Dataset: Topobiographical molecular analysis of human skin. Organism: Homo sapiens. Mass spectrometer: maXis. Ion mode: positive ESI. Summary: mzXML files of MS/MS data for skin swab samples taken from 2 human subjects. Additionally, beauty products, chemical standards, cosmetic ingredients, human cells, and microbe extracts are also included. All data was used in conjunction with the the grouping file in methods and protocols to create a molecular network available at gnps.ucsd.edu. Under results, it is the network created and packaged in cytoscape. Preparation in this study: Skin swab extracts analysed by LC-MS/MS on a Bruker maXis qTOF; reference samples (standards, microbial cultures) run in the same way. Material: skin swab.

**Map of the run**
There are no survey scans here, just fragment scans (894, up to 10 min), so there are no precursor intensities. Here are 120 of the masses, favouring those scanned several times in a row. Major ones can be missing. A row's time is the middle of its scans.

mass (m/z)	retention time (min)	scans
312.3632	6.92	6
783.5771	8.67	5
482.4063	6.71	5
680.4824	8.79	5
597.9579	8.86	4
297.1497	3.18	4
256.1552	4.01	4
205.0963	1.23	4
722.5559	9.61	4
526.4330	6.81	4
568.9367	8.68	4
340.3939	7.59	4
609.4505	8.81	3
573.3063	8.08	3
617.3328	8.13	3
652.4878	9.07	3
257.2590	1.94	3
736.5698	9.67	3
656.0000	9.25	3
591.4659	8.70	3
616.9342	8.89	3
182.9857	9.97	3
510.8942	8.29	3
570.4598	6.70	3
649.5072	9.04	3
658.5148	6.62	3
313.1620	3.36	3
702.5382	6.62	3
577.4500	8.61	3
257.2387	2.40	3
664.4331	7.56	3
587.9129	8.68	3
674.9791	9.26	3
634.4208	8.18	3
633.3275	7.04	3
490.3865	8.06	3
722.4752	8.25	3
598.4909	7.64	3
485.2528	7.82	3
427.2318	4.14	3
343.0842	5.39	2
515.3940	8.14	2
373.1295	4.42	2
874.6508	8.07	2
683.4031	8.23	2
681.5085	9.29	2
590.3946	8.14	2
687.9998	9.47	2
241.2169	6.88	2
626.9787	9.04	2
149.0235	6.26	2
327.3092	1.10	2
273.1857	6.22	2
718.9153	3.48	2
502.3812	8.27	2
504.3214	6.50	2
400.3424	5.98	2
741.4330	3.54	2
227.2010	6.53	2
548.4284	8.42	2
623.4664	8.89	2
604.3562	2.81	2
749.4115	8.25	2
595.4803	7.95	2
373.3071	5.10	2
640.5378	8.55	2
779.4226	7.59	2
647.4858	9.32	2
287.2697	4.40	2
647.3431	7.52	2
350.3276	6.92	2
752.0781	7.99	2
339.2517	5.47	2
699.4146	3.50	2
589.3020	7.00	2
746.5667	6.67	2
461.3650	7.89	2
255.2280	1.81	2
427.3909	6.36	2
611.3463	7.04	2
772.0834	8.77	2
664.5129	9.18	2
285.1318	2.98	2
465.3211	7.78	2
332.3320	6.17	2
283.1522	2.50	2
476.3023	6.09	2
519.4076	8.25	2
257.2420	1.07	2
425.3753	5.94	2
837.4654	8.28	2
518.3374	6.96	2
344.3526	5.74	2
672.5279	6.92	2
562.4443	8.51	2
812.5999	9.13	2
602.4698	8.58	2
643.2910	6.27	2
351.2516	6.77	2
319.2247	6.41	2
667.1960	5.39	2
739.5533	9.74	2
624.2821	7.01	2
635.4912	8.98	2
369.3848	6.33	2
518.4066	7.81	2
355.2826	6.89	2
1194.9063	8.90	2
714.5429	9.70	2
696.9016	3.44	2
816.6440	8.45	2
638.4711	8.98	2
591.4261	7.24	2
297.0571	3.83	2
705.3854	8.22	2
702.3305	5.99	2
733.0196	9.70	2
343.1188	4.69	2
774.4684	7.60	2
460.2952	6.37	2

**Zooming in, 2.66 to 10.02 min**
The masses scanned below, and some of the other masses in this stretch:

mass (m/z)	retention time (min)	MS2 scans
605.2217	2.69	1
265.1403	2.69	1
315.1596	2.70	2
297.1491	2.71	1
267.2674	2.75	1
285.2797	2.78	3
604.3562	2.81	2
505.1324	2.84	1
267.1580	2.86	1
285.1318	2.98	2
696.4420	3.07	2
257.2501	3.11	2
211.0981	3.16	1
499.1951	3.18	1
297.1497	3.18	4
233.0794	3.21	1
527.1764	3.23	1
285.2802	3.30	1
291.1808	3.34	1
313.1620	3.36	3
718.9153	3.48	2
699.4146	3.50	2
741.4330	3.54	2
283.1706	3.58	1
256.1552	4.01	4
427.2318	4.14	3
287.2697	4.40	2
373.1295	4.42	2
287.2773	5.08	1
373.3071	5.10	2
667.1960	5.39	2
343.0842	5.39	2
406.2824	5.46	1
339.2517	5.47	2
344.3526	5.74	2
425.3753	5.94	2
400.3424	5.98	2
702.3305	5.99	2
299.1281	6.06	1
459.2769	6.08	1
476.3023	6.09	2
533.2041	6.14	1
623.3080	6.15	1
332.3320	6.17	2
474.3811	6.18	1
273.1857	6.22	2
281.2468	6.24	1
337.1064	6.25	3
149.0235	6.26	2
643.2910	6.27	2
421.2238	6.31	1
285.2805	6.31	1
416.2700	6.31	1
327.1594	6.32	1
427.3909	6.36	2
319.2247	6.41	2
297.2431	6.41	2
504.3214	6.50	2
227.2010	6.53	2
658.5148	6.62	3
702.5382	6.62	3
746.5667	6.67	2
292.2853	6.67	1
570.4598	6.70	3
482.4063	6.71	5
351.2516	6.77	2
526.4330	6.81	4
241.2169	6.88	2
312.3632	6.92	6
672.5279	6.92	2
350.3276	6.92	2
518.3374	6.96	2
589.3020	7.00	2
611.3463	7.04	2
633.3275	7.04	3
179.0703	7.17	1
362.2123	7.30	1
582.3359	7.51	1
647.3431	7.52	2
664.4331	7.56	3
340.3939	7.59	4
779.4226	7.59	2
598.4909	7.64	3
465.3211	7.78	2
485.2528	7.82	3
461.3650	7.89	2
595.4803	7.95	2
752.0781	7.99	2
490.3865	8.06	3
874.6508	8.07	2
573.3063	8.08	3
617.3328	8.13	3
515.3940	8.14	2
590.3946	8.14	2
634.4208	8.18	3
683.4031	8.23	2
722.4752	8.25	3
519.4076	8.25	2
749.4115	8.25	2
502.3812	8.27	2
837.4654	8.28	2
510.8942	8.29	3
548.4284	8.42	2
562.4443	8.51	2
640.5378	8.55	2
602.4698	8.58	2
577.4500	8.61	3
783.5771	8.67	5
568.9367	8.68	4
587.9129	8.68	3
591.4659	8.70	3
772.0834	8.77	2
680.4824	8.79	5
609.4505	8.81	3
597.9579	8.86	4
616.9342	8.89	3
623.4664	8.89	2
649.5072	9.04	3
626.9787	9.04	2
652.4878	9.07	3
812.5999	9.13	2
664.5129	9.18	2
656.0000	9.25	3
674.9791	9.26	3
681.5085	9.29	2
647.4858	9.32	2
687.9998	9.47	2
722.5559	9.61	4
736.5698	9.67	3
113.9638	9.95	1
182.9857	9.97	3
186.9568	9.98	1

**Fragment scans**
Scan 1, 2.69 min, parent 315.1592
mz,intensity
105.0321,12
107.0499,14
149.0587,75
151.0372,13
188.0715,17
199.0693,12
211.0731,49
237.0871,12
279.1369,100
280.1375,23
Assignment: Tentative composition C19H23O4+.
Peak assignments:
  m/z 279.1369 C19H19O2+ (loss of 2 H2O)
  m/z 237.0871 C16H13O2+
  m/z 211.0731 C14H11O2+
  m/z 151.0372 C8H7O3+
  m/z 149.0587 C9H9O2+
  m/z 107.0499 C7H7O+
  m/z 105.0321 C7H5O+

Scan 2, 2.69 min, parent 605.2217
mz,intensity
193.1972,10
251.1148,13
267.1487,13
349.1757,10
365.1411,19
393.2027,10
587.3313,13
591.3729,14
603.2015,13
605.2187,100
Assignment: Tentative composition C28H38NaO13+. This scan alone may not settle the call.

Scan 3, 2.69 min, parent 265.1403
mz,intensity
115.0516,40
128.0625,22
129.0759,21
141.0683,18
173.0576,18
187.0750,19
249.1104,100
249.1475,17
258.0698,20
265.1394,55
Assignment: Tentative composition C15H21O4+. This scan alone may not settle the call.

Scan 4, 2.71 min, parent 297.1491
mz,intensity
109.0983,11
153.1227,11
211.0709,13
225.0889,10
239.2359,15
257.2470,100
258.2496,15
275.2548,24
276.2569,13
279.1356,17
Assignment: Tentative composition C19H21O3+. This scan alone may not settle the call. Much of the strong signal is not assigned to this ion.

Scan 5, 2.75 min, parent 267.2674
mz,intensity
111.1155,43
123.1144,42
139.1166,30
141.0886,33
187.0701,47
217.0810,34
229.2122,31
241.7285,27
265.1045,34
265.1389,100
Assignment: Tentative composition C18H35O+. This scan alone may not settle the call.

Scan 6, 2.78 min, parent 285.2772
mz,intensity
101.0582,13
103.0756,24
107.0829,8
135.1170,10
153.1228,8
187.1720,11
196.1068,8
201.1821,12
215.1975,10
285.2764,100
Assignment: Tentative composition C18H37O2+.

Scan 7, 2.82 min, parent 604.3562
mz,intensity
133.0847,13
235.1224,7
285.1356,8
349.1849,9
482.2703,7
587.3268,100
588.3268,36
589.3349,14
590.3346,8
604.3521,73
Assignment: Tentative composition C26H54NO14+. This scan alone may not settle the call.
Peak assignments:
  m/z 604.3521 precursor
  m/z 590.3346 C25H52NO14+ (loss of CH2)
  m/z 587.3268 C26H51O14+ (loss of NH3)
  m/z 133.0847 C6H13O3+

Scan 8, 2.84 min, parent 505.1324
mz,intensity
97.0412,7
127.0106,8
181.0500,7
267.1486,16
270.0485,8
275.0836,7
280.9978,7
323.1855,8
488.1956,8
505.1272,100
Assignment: Tentative composition C22H26NaO12+. This ion alone may not settle the call.

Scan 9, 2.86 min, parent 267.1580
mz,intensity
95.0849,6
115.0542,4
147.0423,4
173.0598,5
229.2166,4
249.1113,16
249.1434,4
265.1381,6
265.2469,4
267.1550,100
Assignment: Tentative composition C15H23O4+. This scan alone may not settle the call.

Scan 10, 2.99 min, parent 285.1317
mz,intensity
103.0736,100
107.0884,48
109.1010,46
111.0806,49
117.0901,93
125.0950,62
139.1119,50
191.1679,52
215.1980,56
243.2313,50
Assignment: Ion formula C12H22NaO6+; adduct and structure open. This ion alone may not settle the call.

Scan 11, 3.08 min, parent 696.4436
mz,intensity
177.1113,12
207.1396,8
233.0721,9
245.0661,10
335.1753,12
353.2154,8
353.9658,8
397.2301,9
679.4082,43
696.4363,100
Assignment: Tentative composition C30H66NO16+. This scan alone may not settle the call.

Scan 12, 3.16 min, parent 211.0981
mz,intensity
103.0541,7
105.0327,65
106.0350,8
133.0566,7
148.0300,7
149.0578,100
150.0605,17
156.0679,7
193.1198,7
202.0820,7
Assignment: Tentatively 2-(2-Hydroxyethoxy)ethyl benzoate, O=C(OCCOCCO)c1ccccc1 (C11H14O4, [M+H]+). This scan alone may not settle the call.
Peak assignments:
  m/z 149.0578 C9H9O2+ (loss of C2H6O2)
  m/z 105.0327 C7H5O+
  m/z 103.0541 C8H7+
Ranked candidates for C11H14O4 [M+H]+:
  2-(2-Hydroxyethoxy)ethyl benzoate, O=C(OCCOCCO)c1ccccc1 64%
  none of these 36%

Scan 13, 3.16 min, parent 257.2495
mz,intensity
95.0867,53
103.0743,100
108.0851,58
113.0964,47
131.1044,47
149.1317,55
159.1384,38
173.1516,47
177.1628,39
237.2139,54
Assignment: Tentative composition C16H33O2+.

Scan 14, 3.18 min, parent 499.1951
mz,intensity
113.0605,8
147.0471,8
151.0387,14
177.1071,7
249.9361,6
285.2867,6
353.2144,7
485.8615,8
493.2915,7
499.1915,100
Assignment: Tentative composition C25H32NaO9+. This ion alone may not settle the call.

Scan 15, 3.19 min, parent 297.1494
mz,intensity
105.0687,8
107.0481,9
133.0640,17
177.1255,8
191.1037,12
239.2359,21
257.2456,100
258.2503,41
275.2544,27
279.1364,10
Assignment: Tentative composition C19H21O3+. This scan alone may not settle the call. Much of the strong signal is not assigned to this ion.

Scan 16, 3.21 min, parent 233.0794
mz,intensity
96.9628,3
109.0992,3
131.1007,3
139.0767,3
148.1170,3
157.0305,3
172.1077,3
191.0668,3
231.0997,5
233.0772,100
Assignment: Appears at about the same time as scan 12, and together they fit one molecule, C11H14O4, as [M+H]+ there and [M+Na]+ here. Going by this scan only: Tentative composition C13H13O4+. Possibly formed in the source.

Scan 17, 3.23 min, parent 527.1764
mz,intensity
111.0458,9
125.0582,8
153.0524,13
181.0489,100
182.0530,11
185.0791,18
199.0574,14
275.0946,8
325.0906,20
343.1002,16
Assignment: Ion C24H31O13+, likely [M+H]+ of C24H30O13; structure open. Likely class: Tannins.
Peak assignments:
  m/z 343.1002 C15H19O9+
  m/z 325.0906 C15H17O8+
  m/z 275.0946 C8H19O10+
  m/z 199.0574 C9H11O5+
  m/z 185.0791 C9H13O4+
  m/z 181.0489 C9H9O4+
  m/z 153.0524 C8H9O3+
  m/z 125.0582 C7H9O2+
Ranked candidates for C24H30O13 [M+H]+:
  COc1cc(C(=O)OCC2OC(Oc3cc(OC)c(OC)c(OC)c3)C(O)C(O)C2O)cc(OC)c1O 10%
  COc1cc(OC)c(OC2OC(COC(=O)c3cc(OC)c(O)c(OC)c3)C(O)C(O)C2O)c(OC)c1 (in silico) 7%
  none of these 83%

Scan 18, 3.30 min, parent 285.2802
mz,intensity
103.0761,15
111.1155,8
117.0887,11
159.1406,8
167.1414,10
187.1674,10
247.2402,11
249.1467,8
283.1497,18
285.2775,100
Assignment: Tentative composition C18H37O2+. This scan alone may not settle the call.

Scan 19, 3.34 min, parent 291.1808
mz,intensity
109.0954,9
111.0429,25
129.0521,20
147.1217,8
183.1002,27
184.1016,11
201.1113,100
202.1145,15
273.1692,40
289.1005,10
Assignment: Tentative composition C14H27O6+.
Peak assignments:
  m/z 273.1692 C14H25O5+ (loss of H2O)
  m/z 201.1113 C10H17O4+ (loss of C4H10O2)
  m/z 129.0521 C6H9O3+
  m/z 111.0429 C6H7O2+

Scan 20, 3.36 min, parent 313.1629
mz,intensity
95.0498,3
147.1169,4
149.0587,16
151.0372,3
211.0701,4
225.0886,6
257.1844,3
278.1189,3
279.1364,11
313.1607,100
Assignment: Tentative composition C14H26NaO6+. This ion alone may not settle the call.

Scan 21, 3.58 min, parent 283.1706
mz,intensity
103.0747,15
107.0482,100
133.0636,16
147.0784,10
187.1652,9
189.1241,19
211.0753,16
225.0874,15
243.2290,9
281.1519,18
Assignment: Tentative composition C19H23O2+. This scan alone may not settle the call.
Peak assignments:
  m/z 225.0874 C15H13O2+ (loss of C4H10)
  m/z 211.0753 C14H11O2+ (loss of C5H12)
  m/z 189.1241 C13H17O+ (loss of C6H6O)
  m/z 147.0784 C10H11O+
  m/z 133.0636 C9H9O+
  m/z 107.0482 C7H7O+
  m/z 103.0747 C5H11O2+

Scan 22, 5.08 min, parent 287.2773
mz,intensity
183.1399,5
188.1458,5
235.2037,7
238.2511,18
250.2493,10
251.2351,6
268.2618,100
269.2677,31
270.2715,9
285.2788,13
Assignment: Tentative composition C17H36NO2+. The selected precursor is its M+1 isotope peak.

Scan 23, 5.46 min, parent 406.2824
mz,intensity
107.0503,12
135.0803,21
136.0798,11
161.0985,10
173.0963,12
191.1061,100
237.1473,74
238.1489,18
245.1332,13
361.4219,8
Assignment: Tentative composition C20H40NO7+.
Peak assignments:
  m/z 191.1061 C12H15O2+
  m/z 173.0963 C12H13O+
  m/z 135.0803 C9H11O+
  m/z 107.0503 C7H7O+

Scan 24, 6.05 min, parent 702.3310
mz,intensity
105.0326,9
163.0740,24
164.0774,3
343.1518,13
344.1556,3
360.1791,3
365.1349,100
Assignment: Tentative composition C40H48NO10+. This ion alone may not settle the call.
Peak assignments:
  m/z 365.1349 C22H21O5+
  m/z 343.1518 C20H23O5+
  m/z 163.0740 C10H11O2+
  m/z 105.0326 C7H5O+

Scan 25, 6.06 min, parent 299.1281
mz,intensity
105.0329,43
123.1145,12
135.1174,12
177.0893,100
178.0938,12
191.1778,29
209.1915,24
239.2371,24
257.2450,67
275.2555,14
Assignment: Ion formula C18H19O4+; adduct and structure open. This scan alone may not settle the call. Much of the strong signal is not assigned to this ion.

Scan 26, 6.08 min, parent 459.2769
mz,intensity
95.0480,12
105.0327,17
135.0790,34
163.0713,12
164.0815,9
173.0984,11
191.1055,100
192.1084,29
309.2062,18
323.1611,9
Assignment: Ion C27H39O6+, likely [M+H]+ of C27H38O6; structure open.
Peak assignments:
  m/z 309.2062 C18H29O4+
  m/z 191.1055 C12H15O2+
  m/z 135.0790 C9H11O+
  m/z 105.0327 C7H5O+
  m/z 95.0480 C6H7O+
Ranked candidates for C27H38O6 [M+H]+:
  CCCCOCCOCC(O)COc1ccc(C(C)(C)c2ccc(OCC3CO3)cc2)cc1 38%
  none of these 62%

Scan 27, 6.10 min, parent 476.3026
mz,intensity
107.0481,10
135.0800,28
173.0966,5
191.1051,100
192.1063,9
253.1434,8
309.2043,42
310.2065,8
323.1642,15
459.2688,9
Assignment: Appears at about the same time as scan 26, and together they fit one molecule, C27H38O6, as [M+H]+ there and [M+NH4]+ here. Likely CCCCOCCOCC(O)COc1ccc(C(C)(C)c2ccc(OCC3CO3)cc2)cc1 (C27H38O6, [M+NH4]+). Likely class: Benzene and substituted derivatives.
Peak assignments:
  m/z 459.2688 C27H39O6+ (loss of NH3)
  m/z 309.2043 C18H29O4+ (*C(C)(C)c1ccc(OCC(O)COCCOCCCC)cc1)
  m/z 253.1434 C14H21O4+
  m/z 191.1051 C12H15O2+ (*C(C)(C)c1ccc(OCC2CO2)cc1)
  m/z 173.0966 C12H13O+
  m/z 135.0800 C9H11O+
  m/z 107.0481 C7H7O+
Ranked candidates for C27H38O6 [M+NH4]+:
  CCCCOCCOCC(O)COc1ccc(C(C)(C)c2ccc(OCC3CO3)cc2)cc1 72%
  none of these 28%

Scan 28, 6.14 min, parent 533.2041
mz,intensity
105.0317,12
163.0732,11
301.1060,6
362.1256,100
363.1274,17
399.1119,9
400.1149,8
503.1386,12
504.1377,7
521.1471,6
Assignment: Likely C#CCN(Cc1cc2c(=O)[nH]c(C)nc2cc1C)c1ccc(C(=O)NC(CCc2nn[nH]n2)C(=O)O)c(F)c1 (C26H25FN8O4, [M+H]+). This scan alone may not settle the call.
Ranked candidates for C26H25FN8O4 [M+H]+:
  C#CCN(Cc1cc2c(=O)[nH]c(C)nc2cc1C)c1ccc(C(=O)NC(CCc2nn[nH]n2)C(=O)O)c(F)c1 70%
  none of these 30%

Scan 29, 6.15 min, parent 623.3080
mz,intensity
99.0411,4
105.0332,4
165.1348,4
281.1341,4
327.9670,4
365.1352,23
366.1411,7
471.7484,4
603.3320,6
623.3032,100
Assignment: Tentative composition C30H48NaO12+. This ion alone may not settle the call.

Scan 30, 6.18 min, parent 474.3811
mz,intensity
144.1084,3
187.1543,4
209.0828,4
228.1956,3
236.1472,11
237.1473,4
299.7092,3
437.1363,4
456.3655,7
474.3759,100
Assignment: Tentative composition C26H52NO6+. This scan alone may not settle the call.

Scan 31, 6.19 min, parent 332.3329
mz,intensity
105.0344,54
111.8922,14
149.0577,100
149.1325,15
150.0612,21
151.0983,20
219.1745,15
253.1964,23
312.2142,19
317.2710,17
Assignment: Tentative composition C23H42N+. This scan alone may not settle the call.

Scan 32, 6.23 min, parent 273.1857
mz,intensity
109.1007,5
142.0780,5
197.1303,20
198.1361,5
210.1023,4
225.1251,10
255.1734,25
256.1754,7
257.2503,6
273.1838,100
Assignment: Tentatively Galaxolidone, CC1COC(=O)c2cc3c(cc21)C(C)(C)C(C)C3(C)C (C18H24O2, [M+H]+).
Peak assignments:
  m/z 273.1838 precursor
  m/z 255.1734 C18H23O+ (loss of H2O)
  m/z 225.1251 C16H17O+
  m/z 197.1303 C15H17+ (loss of C3H8O2)
  m/z 109.1007 C8H13+
Ranked candidates for C18H24O2 [M+H]+:
  Galaxolidone, CC1COC(=O)c2cc3c(cc21)C(C)(C)C(C)C3(C)C 52%
  none of these 48%

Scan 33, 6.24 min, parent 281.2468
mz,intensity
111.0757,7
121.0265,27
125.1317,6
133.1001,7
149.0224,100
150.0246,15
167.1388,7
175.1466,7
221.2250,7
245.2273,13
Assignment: Tentative composition C18H33O2+. Much of the strong signal is not assigned to this ion.

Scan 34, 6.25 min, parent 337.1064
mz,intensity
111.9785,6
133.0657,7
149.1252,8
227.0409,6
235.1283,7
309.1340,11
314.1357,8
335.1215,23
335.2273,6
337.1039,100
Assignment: Ion formula C18H18NaO5+; adduct and structure open. This ion alone may not settle the call.

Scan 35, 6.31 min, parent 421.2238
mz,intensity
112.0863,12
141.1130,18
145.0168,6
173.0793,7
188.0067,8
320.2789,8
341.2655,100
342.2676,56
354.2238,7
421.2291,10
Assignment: Ion C18H38NaO7S+, likely [M+Na]+ of C18H38O7S; structure open. Likely class: Organic sulfuric acids and derivatives. This scan alone may not settle the call.
Peak assignments:
  m/z 341.2655 C18H38NaO4+ (loss of SO3)
Ranked candidates for C18H38O7S [M+Na]+:
  2-[2-(2-dodecoxyethoxy)ethoxy]ethyl hydrogen sulfate, CCCCCCCCCCCCOCCOCCOCCOS(=O)(=O)O 37%
  none of these 63%

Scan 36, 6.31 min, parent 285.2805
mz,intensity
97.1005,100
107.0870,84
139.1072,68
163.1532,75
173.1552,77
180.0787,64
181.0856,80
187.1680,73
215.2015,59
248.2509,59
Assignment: Tentative composition C18H37O2+.

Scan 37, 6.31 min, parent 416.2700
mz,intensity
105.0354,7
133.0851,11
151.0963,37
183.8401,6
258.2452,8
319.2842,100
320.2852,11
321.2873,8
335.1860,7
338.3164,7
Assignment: Comes out with scan 35, and the two masses fit one molecule, C18H38O7S, as [M+Na]+ there and [M+NH4]+ here. [M+NH4]+ of C18H38O7S; probably 2-[2-(2-dodecoxyethoxy)ethoxy]ethyl hydrogen sulfate, CCCCCCCCCCCCOCCOCCOCCOS(=O)(=O)O or a near isomer.
Peak assignments:
  m/z 335.1860 C16H31O5S+
  m/z 319.2842 C18H39O4+ (loss of H3NO3S)
  m/z 151.0963 C6H15O4+
  m/z 133.0851 C6H13O3+
  m/z 105.0354 C4H9OS+

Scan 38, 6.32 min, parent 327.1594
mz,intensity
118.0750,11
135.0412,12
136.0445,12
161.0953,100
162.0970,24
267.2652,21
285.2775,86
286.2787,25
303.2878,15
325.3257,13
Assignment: Tentative composition C20H23O4+. This scan alone may not settle the call. Much of the strong signal is not assigned to this ion.

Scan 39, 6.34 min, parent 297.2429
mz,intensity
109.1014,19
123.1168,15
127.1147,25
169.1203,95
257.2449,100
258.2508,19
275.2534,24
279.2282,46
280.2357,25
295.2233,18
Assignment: Tentative composition C18H33O3+.
Peak assignments:
  m/z 279.2282 C18H31O2+ (loss of H2O)
  m/z 169.1203 C10H17O2+
  m/z 123.1168 C9H15+
  m/z 109.1014 C8H13+

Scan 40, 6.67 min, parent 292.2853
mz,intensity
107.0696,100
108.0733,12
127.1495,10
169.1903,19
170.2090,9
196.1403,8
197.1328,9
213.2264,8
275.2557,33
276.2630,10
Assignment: Ion C16H38NO3+, likely [M+NH4]+ of C16H34O3; structure open. Likely class: Organooxygen compounds.
Peak assignments:
  m/z 275.2557 C16H35O3+ (loss of NH3)
  m/z 107.0696 C4H11O3+

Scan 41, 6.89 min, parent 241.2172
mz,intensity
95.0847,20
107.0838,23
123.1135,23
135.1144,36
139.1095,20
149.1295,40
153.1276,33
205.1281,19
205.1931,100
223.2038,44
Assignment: Ion formula C15H29O2+; adduct and structure open.
Peak assignments:
  m/z 223.2038 C15H27O+ (loss of H2O)
  m/z 205.1931 C15H25+ (loss of 2 H2O)
  m/z 153.1276 C10H17O+ (loss of C5H12O)
  m/z 139.1095 C9H15O+
  m/z 107.0838 C8H11+
  m/z 95.0847 C7H11+

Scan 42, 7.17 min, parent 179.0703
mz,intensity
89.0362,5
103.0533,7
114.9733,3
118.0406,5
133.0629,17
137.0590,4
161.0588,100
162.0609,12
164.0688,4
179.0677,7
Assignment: Ion formula C10H11O3+; adduct and structure open. Likely class: Cinnamic acids and derivatives. Possibly formed in the source.
Peak assignments:
  m/z 179.0677 precursor
  m/z 161.0588 C10H9O2+ (loss of H2O)
  m/z 137.0590 C8H9O2+ (loss of C2H2O)
  m/z 133.0629 C9H9O+ (loss of CH2O2)
  m/z 103.0533 C8H7+ (loss of C2H4O3)
  m/z 89.0362 C7H5+ (loss of C3H6O3)

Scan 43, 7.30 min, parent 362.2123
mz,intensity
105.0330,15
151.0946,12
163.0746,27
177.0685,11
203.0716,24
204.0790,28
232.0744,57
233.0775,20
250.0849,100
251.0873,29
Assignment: Octocrylene, CCCCC(CC)COC(=O)C(C#N)=C(c1ccccc1)c1ccccc1 or a close isomer (C24H27NO2, [M+H]+). Likely class: Benzene and substituted derivatives.
Peak assignments:
  m/z 250.0849 C16H12NO2+
  m/z 232.0744 C16H10NO+
  m/z 204.0790 C15H10N+
  m/z 177.0685 C14H9+
  m/z 163.0746 C10H11O2+
  m/z 105.0330 C7H5O+
Ranked candidates for C24H27NO2 [M+H]+:
  Octocrylene, CCCCC(CC)COC(=O)C(C#N)=C(c1ccccc1)c1ccccc1 28%
  octan-2-yl 2-cyano-3,3-diphenylprop-2-enoate, CCCCCCC(C)OC(=O)C(C#N)=C(c1ccccc1)c1ccccc1 4%
  none of these 68%

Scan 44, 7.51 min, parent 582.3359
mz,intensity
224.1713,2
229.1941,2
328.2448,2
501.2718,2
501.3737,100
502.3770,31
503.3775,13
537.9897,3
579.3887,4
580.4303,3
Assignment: Tentative composition C26H54NaO10S+. The selected precursor is its M+1 isotope peak.

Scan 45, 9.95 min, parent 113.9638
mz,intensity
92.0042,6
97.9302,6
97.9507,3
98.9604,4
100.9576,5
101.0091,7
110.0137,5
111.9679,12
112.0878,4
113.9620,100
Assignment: Likely inorganic or metal-containing ion. This scan alone may not settle the call.

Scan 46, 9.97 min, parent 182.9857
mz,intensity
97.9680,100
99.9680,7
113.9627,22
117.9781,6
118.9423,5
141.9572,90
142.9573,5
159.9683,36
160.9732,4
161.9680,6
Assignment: Likely inorganic or metal-containing ion.

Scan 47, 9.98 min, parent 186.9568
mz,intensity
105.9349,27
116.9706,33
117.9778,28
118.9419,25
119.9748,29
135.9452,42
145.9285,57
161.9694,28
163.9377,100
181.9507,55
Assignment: Likely inorganic or metal-containing ion. This scan alone may not settle the call.

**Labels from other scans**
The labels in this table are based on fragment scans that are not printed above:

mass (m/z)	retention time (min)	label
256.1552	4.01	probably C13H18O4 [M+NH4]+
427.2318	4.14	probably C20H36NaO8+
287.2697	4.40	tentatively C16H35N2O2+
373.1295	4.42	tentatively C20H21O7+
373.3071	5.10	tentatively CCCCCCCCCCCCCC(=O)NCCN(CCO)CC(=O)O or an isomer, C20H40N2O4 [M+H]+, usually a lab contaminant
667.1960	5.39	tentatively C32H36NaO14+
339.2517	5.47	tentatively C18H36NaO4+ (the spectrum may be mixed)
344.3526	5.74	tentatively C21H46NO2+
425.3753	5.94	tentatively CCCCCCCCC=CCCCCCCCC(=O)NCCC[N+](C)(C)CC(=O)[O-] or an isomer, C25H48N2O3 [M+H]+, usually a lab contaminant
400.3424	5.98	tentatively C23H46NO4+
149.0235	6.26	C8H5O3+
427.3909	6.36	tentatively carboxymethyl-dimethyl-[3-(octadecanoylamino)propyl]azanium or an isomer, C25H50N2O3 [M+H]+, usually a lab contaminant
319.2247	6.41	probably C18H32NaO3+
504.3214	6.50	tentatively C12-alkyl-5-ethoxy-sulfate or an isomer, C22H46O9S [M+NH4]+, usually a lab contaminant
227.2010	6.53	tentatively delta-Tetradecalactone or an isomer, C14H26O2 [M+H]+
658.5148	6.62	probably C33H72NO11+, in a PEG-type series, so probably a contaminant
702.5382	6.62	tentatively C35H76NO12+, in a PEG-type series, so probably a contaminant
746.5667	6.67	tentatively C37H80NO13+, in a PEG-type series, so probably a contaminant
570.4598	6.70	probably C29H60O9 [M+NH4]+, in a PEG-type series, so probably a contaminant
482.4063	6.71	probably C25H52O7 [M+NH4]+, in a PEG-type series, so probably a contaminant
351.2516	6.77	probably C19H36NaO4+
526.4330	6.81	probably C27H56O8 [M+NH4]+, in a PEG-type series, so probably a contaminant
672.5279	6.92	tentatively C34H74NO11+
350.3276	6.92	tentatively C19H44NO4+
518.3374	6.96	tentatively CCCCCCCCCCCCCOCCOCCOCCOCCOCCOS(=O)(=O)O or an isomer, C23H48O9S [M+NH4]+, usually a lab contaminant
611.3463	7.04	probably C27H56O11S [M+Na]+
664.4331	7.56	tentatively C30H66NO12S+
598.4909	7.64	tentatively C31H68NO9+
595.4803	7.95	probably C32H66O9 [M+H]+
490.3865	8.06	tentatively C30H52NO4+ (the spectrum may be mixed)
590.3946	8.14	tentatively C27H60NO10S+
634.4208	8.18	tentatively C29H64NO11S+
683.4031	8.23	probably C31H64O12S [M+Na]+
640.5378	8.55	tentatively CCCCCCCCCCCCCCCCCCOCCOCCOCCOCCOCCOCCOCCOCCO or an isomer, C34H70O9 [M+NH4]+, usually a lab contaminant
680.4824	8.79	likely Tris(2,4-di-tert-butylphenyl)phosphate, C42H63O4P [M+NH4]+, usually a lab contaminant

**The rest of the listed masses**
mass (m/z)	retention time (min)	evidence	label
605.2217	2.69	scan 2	tentatively C28H38NaO13+
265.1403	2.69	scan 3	tentatively C15H21O4+
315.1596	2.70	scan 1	tentatively C19H23O4+
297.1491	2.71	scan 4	tentatively C19H21O3+ (the spectrum may be mixed)
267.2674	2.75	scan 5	tentatively C18H35O+
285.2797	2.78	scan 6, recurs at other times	tentatively C18H37O2+ (perhaps background, or a peak's tail)
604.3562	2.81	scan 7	tentatively C26H54NO14+
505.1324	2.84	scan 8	tentatively C22H26NaO12+
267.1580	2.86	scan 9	tentatively C15H23O4+
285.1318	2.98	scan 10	probably C12H22NaO6+
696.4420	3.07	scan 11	tentatively C30H66NO16+
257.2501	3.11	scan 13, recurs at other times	tentatively C16H33O2+ (perhaps background, or a peak's tail)
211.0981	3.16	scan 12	tentatively 2-(2-Hydroxyethoxy)ethyl benzoate, C11H14O4 [M+H]+, usually a lab contaminant
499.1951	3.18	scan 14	tentatively C25H32NaO9+
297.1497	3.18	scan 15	tentatively C19H21O3+ (the spectrum may be mixed)
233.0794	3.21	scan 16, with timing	tentatively C13H13O4+, though it may just be [M+Na]+ of the molecule that gives 211.0981 (tentatively 2-(2-Hydroxyethoxy)ethyl benzoate), usually a lab contaminant
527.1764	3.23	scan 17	probably C24H30O13 [M+H]+
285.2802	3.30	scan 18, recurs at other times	tentatively C18H37O2+ (perhaps background, or a peak's tail)
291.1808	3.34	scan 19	tentatively C14H27O6+
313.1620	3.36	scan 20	tentatively C14H26NaO6+
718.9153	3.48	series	likely an ethoxylated polymer, in a series 44.026 Da apart in neutral mass
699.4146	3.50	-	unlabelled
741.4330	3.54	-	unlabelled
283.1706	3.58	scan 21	tentatively C19H23O2+
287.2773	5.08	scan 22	perhaps an isotope peak of C17H36NO2+
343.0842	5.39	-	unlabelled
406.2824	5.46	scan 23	tentatively C20H40NO7+
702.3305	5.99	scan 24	tentatively C40H48NO10+
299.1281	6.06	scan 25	probably C18H19O4+ (the spectrum may be mixed)
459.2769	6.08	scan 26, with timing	probably [M+H]+ of the molecule that gives 476.3023 (C27H38O6), usually a lab contaminant
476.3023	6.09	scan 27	likely CCCCOCCOCC(O)COc1ccc(C(C)(C)c2ccc(OCC3CO3)cc2)cc1, C27H38O6 [M+NH4]+, usually a lab contaminant
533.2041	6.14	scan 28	likely C#CCN(Cc1cc2c(=O)[nH]c(C)nc2cc1C)c1ccc(C(=O)NC(CCc2nn[nH]n2)C(=O)O)c(F)c1, C26H25FN8O4 [M+H]+
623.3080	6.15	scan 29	tentatively C30H48NaO12+
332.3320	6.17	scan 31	tentatively C23H42N+
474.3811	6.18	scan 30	tentatively C26H52NO6+
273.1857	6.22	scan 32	tentatively Galaxolidone, C18H24O2 [M+H]+, usually a lab contaminant
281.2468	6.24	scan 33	tentatively C18H33O2+ (the spectrum may be mixed)
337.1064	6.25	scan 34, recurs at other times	probably C18H18NaO5+ (perhaps background, or a peak's tail)
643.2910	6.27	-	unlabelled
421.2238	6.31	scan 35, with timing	probably [M+Na]+ of the molecule that gives 416.2700 (C18H38O7S), usually a lab contaminant
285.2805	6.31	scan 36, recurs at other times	tentatively C18H37O2+ (perhaps background, or a peak's tail)
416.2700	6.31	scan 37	likely 2-[2-(2-dodecoxyethoxy)ethoxy]ethyl hydrogen sulfate or an isomer, C18H38O7S [M+NH4]+, usually a lab contaminant
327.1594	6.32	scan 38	tentatively C20H23O4+ (the spectrum may be mixed)
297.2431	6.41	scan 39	tentatively C18H33O3+
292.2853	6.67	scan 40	probably C16H34O3 [M+NH4]+
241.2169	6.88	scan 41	C15H29O2+
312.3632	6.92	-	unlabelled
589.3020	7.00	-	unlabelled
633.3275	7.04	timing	probably [M+2Na-H]+ of the molecule that gives 611.3463 (C27H56O11S)
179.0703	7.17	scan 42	C10H11O3+
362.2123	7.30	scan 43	Octocrylene or an isomer, C24H27NO2 [M+H]+, usually a lab contaminant
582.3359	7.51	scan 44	perhaps an isotope peak of C26H54NaO10S+
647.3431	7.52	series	likely an ethoxylated polymer, in a series 44.026 Da apart in neutral mass
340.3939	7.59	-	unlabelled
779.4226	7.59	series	likely an ethoxylated polymer, in a series 44.026 Da apart in neutral mass
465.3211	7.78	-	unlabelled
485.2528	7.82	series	likely an ethoxylated polymer, in a series 44.026 Da apart in neutral mass
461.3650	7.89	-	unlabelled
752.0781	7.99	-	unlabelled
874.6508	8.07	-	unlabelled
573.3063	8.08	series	likely an ethoxylated polymer, in a series 44.026 Da apart in neutral mass
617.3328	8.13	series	likely an ethoxylated polymer, in a series 44.026 Da apart in neutral mass
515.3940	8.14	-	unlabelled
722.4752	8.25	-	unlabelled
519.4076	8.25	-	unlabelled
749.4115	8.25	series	likely an ethoxylated polymer, in a series 44.026 Da apart in neutral mass
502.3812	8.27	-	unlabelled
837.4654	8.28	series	likely an ethoxylated polymer, in a series 44.026 Da apart in neutral mass
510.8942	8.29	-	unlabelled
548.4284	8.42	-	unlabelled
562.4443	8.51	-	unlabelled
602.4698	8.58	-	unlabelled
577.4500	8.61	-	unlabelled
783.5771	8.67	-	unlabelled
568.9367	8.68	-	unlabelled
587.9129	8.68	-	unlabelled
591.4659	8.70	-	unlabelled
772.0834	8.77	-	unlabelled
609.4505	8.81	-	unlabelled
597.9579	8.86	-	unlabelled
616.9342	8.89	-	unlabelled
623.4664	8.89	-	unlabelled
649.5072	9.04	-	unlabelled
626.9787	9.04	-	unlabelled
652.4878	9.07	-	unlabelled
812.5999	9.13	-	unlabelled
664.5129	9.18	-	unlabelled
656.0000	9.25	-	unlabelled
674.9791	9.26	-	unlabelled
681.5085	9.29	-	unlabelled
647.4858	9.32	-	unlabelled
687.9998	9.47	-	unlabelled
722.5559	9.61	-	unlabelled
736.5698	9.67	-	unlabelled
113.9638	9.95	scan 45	probably an inorganic or metal-containing ion
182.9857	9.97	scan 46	probably an inorganic or metal-containing ion
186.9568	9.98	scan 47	probably an inorganic or metal-containing ion

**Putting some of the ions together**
- At 6.09 min, 2 masses probably come from one molecule, likely CCCCOCCOCC(O)COc1ccc(C(C)(C)c2ccc(OCC3CO3)cc2)cc1 (C27H38O6), usually a lab contaminant: 476.3023 [M+NH4]+ and 459.2769 [M+H]+.
- At 6.31 min, 2 masses probably come from one molecule, likely 2-[2-(2-dodecoxyethoxy)ethoxy]ethyl hydrogen sulfate or an isomer (C18H38O7S), usually a lab contaminant: 416.2700 [M+NH4]+ and 421.2238 [M+Na]+.
- At 7.04 min, 2 masses probably come from one molecule, C27H56O11S: 611.3463 [M+Na]+ and 633.3275 [M+2Na-H]+.